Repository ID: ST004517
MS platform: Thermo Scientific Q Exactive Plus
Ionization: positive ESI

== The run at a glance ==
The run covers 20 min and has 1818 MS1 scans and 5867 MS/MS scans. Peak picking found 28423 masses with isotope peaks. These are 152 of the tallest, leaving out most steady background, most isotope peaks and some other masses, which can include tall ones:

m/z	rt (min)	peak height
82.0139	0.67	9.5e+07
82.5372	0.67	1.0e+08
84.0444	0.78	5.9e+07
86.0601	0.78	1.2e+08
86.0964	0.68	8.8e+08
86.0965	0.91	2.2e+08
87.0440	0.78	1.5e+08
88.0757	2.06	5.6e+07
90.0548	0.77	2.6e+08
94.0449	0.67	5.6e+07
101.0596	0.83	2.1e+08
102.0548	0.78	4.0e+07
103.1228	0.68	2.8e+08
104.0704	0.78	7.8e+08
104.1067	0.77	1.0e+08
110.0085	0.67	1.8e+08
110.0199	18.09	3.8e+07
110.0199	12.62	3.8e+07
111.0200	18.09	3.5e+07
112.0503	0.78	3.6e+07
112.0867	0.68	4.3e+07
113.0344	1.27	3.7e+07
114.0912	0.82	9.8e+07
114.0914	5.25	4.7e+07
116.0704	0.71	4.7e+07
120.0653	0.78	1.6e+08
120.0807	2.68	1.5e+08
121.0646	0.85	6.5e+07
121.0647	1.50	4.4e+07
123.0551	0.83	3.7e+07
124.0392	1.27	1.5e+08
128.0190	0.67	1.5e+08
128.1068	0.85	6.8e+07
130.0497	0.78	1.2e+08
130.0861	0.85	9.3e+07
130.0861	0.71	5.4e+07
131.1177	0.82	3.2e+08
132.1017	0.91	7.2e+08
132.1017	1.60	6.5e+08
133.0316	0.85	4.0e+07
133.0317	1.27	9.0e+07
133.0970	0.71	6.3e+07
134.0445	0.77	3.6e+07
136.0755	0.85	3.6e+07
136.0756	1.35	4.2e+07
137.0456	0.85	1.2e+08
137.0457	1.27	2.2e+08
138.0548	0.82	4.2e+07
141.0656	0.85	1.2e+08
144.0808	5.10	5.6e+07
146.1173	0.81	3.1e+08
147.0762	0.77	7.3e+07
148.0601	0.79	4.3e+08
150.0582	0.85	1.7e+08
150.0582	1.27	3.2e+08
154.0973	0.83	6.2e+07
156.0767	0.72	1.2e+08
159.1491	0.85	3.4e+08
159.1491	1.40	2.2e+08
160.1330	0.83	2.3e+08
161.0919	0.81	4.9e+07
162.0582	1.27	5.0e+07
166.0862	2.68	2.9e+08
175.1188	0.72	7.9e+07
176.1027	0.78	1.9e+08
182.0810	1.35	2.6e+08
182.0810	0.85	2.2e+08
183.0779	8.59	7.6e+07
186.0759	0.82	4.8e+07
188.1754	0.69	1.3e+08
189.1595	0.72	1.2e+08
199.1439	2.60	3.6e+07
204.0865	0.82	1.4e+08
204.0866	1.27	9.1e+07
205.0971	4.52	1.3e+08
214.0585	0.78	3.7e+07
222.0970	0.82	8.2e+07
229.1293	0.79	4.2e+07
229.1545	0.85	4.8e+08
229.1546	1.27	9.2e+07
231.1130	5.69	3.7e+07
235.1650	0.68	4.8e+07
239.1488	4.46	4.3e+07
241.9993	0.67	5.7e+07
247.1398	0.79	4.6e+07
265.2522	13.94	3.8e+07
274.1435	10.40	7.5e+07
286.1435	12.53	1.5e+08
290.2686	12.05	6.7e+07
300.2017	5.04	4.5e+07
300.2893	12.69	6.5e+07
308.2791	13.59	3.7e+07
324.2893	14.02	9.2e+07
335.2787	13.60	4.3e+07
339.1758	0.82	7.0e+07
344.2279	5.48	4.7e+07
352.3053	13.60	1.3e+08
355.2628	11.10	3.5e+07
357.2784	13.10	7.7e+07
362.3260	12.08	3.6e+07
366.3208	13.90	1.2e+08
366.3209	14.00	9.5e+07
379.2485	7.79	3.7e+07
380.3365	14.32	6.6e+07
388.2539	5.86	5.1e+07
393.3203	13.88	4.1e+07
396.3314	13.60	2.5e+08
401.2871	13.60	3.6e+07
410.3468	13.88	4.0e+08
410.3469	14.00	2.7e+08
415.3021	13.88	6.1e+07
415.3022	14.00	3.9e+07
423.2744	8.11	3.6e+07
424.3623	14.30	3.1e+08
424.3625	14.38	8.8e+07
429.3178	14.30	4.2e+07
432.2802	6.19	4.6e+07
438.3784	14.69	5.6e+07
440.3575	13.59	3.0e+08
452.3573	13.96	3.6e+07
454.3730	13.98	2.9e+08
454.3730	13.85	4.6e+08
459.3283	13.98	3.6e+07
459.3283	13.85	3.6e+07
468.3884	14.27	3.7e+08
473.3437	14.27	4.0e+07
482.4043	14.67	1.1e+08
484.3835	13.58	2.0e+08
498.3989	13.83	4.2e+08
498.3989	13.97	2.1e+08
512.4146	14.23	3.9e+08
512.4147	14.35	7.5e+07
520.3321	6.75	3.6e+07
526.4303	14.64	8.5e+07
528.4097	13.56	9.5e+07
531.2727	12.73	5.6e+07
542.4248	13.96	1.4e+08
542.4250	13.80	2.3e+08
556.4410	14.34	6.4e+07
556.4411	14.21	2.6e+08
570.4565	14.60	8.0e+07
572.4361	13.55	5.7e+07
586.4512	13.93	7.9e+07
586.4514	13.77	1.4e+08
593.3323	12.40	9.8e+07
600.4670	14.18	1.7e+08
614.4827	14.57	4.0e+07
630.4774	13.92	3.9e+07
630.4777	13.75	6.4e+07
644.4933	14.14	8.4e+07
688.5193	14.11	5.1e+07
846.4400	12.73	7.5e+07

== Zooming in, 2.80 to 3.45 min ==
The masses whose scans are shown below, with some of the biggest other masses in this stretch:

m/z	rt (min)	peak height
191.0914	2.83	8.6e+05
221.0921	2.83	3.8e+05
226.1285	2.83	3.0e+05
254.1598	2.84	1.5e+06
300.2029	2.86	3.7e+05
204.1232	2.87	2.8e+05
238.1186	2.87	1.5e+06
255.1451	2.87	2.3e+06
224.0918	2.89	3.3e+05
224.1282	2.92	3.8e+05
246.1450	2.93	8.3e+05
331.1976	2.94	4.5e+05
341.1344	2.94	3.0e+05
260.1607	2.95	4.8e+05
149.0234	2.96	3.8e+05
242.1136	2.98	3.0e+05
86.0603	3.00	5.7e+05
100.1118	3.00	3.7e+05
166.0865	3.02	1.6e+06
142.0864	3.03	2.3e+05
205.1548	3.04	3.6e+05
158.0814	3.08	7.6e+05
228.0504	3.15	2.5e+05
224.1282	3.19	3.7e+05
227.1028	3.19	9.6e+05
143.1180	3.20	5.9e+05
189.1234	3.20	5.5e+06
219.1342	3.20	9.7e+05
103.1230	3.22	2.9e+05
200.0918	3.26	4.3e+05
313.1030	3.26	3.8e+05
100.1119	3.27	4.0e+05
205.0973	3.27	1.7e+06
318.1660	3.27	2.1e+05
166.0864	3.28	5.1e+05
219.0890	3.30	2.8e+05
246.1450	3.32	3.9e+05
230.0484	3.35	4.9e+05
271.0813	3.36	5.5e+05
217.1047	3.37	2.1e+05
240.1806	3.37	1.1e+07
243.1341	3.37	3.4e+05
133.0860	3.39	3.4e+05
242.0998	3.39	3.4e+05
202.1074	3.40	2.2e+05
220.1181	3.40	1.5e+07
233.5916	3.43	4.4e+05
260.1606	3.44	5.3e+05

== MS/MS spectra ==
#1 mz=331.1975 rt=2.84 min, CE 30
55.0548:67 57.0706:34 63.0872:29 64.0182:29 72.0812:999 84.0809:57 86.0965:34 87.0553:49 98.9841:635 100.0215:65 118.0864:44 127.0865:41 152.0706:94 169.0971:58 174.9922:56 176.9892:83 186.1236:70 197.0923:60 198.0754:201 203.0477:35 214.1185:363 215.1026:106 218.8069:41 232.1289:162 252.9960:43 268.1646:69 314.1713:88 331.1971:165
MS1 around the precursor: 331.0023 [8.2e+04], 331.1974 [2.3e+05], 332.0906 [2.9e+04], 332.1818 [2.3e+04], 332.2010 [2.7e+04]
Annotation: C14H27N4O5+; most likely C14H26N4O5 as [M+H]+. No structure assigned. Estimated probability 0.86.
Ranked candidates for C14H26N4O5 [M+H]+: Val-Asn-Val, CC(C)C(N)C(=O)NC(CC(N)=O)C(=O)NC(C(=O)O)C(C)C 0.32 | none of these 0.68

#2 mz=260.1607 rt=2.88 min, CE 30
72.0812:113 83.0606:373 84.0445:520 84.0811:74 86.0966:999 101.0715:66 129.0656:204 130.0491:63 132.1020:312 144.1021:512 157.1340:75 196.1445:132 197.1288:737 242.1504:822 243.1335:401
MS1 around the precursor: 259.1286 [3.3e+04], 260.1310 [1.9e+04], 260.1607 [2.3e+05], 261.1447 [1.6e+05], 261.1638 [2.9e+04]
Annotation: C11H22N3O4+; most likely C11H21N3O4 as [M+H]+. No structure assigned. Estimated probability 0.97.
Ranked candidates for C11H21N3O4 [M+H]+: Gln-Ile, CCC(C)C(NC(=O)C(N)CCC(N)=O)C(=O)O 0.10 | Gln-Leu, CC(C)CC(NC(=O)C(N)CCC(N)=O)C(=O)O 0.06 | none of these 0.84

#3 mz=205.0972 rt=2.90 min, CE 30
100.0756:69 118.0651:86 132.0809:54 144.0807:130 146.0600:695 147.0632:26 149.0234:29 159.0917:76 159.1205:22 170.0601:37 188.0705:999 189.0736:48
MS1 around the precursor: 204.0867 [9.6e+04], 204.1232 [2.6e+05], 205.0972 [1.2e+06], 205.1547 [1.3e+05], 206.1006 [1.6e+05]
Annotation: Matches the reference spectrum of Tryptophan. Formula C11H12N2O2, ion [M+H]+, structure c1ccc2[nH]cc(CC(N)C(=O)O)c2c1. The spectrum does not separate it from O=C(O)CNCc1c[nH]c2ccccc12. (Indoles and derivatives)

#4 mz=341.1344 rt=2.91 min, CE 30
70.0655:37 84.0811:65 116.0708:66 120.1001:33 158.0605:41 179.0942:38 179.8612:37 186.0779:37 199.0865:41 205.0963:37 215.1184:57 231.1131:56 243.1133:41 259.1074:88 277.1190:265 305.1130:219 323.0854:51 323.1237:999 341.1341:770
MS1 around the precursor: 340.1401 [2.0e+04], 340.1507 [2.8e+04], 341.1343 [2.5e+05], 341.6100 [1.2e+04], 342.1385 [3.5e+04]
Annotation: Best ion formula, uncertain: C15H21N2O7+. Estimated probability 0.65.

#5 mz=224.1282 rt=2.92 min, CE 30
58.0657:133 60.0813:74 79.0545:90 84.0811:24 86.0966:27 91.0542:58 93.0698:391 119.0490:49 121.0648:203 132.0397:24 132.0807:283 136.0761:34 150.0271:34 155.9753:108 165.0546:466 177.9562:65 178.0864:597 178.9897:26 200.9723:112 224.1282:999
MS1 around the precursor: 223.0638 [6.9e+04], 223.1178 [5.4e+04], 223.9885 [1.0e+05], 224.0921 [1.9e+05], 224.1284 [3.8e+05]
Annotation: The ion is C12H18NO3+. Estimated probability 0.97.

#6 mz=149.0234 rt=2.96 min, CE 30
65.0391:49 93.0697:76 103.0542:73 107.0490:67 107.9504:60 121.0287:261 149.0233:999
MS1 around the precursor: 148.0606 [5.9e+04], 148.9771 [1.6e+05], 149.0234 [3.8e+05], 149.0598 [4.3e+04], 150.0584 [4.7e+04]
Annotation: The ion is C8H5O3+. Estimated probability 1.00.

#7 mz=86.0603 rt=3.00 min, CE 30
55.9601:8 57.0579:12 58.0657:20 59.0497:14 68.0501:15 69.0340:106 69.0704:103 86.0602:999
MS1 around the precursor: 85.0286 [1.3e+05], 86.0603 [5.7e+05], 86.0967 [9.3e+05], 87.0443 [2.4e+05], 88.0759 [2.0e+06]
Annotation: C4H8NO+; most likely C4H7NO as [M+H]+. No structure assigned. Estimated probability 0.93.
Ranked candidates: 2-Pyrrolidinone, OC1=NCCC1 as [M+H]+ 0.12 | gamma-Aminobutyric acid, NCCCC(=O)O as [M+H-H2O]+ 0.04 | none of these 0.84

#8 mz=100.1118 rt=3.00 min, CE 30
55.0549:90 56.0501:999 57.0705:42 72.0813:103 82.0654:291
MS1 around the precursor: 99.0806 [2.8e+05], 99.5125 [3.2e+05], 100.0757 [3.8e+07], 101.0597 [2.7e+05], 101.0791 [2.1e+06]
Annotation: C6H14N+; most likely C6H13N as [M+H]+. No structure assigned. Estimated probability 1.00.
Ranked candidates for C6H13N [M+H]+: Cyclohexylamine, NC1CCCCC1 0.21 | 4-Methylpiperidine, CC1CCNCC1 0.08 | Hexamethyleneimine, C1CCCNCC1 0.03 | none of these 0.68

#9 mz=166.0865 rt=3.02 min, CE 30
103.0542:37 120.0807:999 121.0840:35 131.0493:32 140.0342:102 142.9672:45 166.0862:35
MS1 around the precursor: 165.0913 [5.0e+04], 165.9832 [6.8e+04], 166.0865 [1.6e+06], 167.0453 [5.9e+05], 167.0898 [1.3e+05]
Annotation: The ion is C9H12NO2+. Estimated probability 1.00.

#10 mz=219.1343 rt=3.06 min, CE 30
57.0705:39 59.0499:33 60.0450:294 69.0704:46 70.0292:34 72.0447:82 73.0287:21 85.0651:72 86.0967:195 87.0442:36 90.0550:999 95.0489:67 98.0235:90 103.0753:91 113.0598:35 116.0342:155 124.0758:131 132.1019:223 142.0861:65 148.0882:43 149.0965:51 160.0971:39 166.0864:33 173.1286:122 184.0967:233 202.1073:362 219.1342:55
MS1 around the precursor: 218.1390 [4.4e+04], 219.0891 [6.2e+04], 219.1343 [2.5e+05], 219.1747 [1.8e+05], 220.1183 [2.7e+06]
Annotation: C9H19N2O4+; most likely C9H18N2O4 as [M+H]+. No structure assigned. Estimated probability 0.96.
Ranked candidates for C9H18N2O4 [M+H]+: Pantothenamide, CC(C)(CO)C(O)C(=O)NCCC(N)=O 0.47 | CC(C)(CN)C(O)C(=O)NCCC(=O)O 0.04 | none of these 0.49

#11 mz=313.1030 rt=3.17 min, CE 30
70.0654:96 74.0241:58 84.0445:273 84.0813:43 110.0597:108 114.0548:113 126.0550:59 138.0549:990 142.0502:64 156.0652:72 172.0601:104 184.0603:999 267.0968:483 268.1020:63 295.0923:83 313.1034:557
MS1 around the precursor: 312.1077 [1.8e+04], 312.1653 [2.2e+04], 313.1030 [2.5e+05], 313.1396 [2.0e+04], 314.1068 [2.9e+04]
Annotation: The ion is C13H17N2O7+. Estimated probability 0.99. Likely class: Carboxylic acids and derivatives.

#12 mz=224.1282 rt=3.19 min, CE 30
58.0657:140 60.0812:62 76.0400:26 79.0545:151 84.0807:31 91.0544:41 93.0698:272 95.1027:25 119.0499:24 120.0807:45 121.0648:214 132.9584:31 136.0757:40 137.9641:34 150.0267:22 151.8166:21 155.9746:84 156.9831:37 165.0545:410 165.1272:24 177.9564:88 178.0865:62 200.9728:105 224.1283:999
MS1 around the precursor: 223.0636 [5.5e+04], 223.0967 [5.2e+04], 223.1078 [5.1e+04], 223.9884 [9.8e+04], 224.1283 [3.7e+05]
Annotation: The ion is C12H18NO3+. Estimated probability 1.00.

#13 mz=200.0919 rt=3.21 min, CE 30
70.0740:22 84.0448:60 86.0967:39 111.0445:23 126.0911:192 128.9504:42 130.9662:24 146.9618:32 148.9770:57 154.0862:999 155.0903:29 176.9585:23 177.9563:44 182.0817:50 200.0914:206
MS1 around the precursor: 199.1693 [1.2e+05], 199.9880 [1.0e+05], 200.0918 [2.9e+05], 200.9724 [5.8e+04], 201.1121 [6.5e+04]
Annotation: The ion is C9H14NO4+. Estimated probability 1.00. Likely class: Carboxylic acids and derivatives.

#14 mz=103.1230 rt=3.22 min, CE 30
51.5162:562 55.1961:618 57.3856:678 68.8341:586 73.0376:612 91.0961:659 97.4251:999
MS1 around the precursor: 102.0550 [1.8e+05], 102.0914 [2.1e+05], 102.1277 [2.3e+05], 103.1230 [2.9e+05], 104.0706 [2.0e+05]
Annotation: Best ion formula, uncertain: C5H15N2+. This ion alone may not settle the call. Much of the strong signal is not assigned to this ion.

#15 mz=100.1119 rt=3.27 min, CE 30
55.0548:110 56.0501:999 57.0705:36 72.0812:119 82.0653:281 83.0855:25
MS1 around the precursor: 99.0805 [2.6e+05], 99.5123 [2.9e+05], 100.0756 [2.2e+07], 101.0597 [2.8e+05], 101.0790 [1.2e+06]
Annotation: C6H14N+; most likely C6H13N as [M+H]+. No structure assigned. Estimated probability 1.00.
Ranked candidates for C6H13N [M+H]+: Cyclohexylamine, NC1CCCCC1 0.21 | 4-Methylpiperidine, CC1CCNCC1 0.08 | Hexamethyleneimine, C1CCCNCC1 0.03 | none of these 0.68

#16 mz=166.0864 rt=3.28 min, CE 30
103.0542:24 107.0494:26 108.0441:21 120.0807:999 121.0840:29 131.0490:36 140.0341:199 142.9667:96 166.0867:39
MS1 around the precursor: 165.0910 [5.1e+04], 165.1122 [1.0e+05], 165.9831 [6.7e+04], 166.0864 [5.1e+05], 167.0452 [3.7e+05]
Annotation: The ion is C9H12NO2+. Estimated probability 1.00.

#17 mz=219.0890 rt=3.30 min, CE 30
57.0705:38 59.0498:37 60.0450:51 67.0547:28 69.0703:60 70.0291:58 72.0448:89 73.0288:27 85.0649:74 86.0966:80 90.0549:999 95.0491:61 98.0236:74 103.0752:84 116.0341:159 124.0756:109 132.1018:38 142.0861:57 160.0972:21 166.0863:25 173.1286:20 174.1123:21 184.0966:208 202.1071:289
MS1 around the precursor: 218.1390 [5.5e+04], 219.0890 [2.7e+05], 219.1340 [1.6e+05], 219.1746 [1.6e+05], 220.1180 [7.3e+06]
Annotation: Formula candidates: C8H16N2O3P+ 0.38. Fragments with one fitting formula: 124.0756 C7H10NO+, 103.0752 C5H11O2+, 90.0549 C3H8NO2+, 86.0966 C5H12N+, 72.0448 C3H6NO+. The spectrum may be mixed.

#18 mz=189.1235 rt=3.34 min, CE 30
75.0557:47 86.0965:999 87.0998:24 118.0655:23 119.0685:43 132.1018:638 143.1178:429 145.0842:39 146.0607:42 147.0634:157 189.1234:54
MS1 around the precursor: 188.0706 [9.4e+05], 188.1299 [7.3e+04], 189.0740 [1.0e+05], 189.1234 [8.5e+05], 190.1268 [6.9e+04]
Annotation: C8H17N2O3+; most likely C8H16N2O3 as [M+H]+. No structure assigned. Estimated probability 0.96. Likely class: Carboxylic acids and derivatives.
Ranked candidates for C8H16N2O3 [M+H]+: Gly-Ile, CCC(C)C(NC(=O)CN)C(=O)O 0.15 | Gly-Leu, CC(C)CC(NC(=O)CN)C(=O)O 0.12 | none of these 0.73

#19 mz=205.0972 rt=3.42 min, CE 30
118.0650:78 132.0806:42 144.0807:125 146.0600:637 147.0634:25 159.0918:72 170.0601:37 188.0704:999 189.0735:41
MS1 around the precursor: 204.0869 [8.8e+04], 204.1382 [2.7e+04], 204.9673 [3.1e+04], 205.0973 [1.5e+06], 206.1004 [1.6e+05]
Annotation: Tryptophan, C11H12N2O2, [M+H]+, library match (level 2). SMILES NC(Cc1c[nH]c2ccccc12)C(=O)O Alternative with the same formula: O=C(O)CNCc1c[nH]c2ccccc12.

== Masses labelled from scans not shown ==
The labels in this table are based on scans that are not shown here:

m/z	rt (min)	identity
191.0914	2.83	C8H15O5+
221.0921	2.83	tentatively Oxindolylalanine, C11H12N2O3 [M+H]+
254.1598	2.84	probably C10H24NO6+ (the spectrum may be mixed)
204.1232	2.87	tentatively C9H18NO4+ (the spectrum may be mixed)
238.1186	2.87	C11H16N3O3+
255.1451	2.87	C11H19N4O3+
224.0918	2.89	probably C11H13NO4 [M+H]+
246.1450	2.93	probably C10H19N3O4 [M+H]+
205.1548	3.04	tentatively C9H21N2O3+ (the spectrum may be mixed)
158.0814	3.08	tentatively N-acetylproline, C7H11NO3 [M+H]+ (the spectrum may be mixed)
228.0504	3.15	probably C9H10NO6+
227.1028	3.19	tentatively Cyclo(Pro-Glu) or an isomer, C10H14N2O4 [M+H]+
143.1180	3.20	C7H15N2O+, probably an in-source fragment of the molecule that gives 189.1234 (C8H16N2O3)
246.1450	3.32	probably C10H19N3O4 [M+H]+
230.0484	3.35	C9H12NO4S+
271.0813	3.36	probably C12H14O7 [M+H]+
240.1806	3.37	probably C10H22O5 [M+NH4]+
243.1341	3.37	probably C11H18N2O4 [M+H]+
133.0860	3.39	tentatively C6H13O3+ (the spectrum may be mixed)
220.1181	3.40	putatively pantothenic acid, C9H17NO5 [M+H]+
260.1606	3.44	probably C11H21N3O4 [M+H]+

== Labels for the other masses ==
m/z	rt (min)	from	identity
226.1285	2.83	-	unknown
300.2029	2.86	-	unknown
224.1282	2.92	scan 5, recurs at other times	C12H18NO3+ (perhaps background, or a peak's tail)
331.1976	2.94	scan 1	probably C14H26N4O5 [M+H]+
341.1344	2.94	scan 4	tentatively C15H21N2O7+
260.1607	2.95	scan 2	probably C11H21N3O4 [M+H]+
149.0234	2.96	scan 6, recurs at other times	C8H5O3+ (perhaps background, or a peak's tail)
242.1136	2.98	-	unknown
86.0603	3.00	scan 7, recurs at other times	probably C4H7NO [M+H]+ (perhaps background, or a peak's tail)
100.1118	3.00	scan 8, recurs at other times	probably C6H13N [M+H]+ (perhaps background, or a peak's tail)
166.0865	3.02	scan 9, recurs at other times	C9H12NO2+ (perhaps background, or a peak's tail)
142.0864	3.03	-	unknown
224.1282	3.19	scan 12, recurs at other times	C12H18NO3+ (perhaps background, or a peak's tail)
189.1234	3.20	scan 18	probably C8H16N2O3 [M+H]+
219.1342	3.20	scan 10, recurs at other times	probably C9H18N2O4 [M+H]+ (perhaps background, or a peak's tail)
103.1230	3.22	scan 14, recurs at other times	tentatively C5H15N2+ (the spectrum may be mixed) (perhaps background, or a peak's tail)
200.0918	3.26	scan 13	C9H14NO4+
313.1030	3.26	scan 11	C13H17N2O7+
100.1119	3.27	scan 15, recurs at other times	probably C6H13N [M+H]+ (perhaps background, or a peak's tail)
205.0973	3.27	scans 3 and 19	putatively Tryptophan or an isomer, C11H12N2O2 [M+H]+
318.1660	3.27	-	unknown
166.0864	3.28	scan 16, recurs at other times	C9H12NO2+ (perhaps background, or a peak's tail)
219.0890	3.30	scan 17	unknown
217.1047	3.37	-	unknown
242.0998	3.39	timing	probably [M+Na]+ of the molecule that gives 220.1181 (putatively pantothenic acid)
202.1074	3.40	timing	probably [M+H-H2O]+ of the molecule that gives 220.1181 (putatively pantothenic acid)
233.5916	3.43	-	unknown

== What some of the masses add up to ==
- At 3.20 min, 2 masses probably come from one molecule, C8H16N2O3: 189.1234 [M+H]+ and 143.1180 fragment.
- At 3.40 min, 3 masses probably come from one molecule, putatively pantothenic acid (C9H17NO5): 220.1181 [M+H]+, 242.0998 [M+Na]+ and 202.1074 [M+H-H2O]+.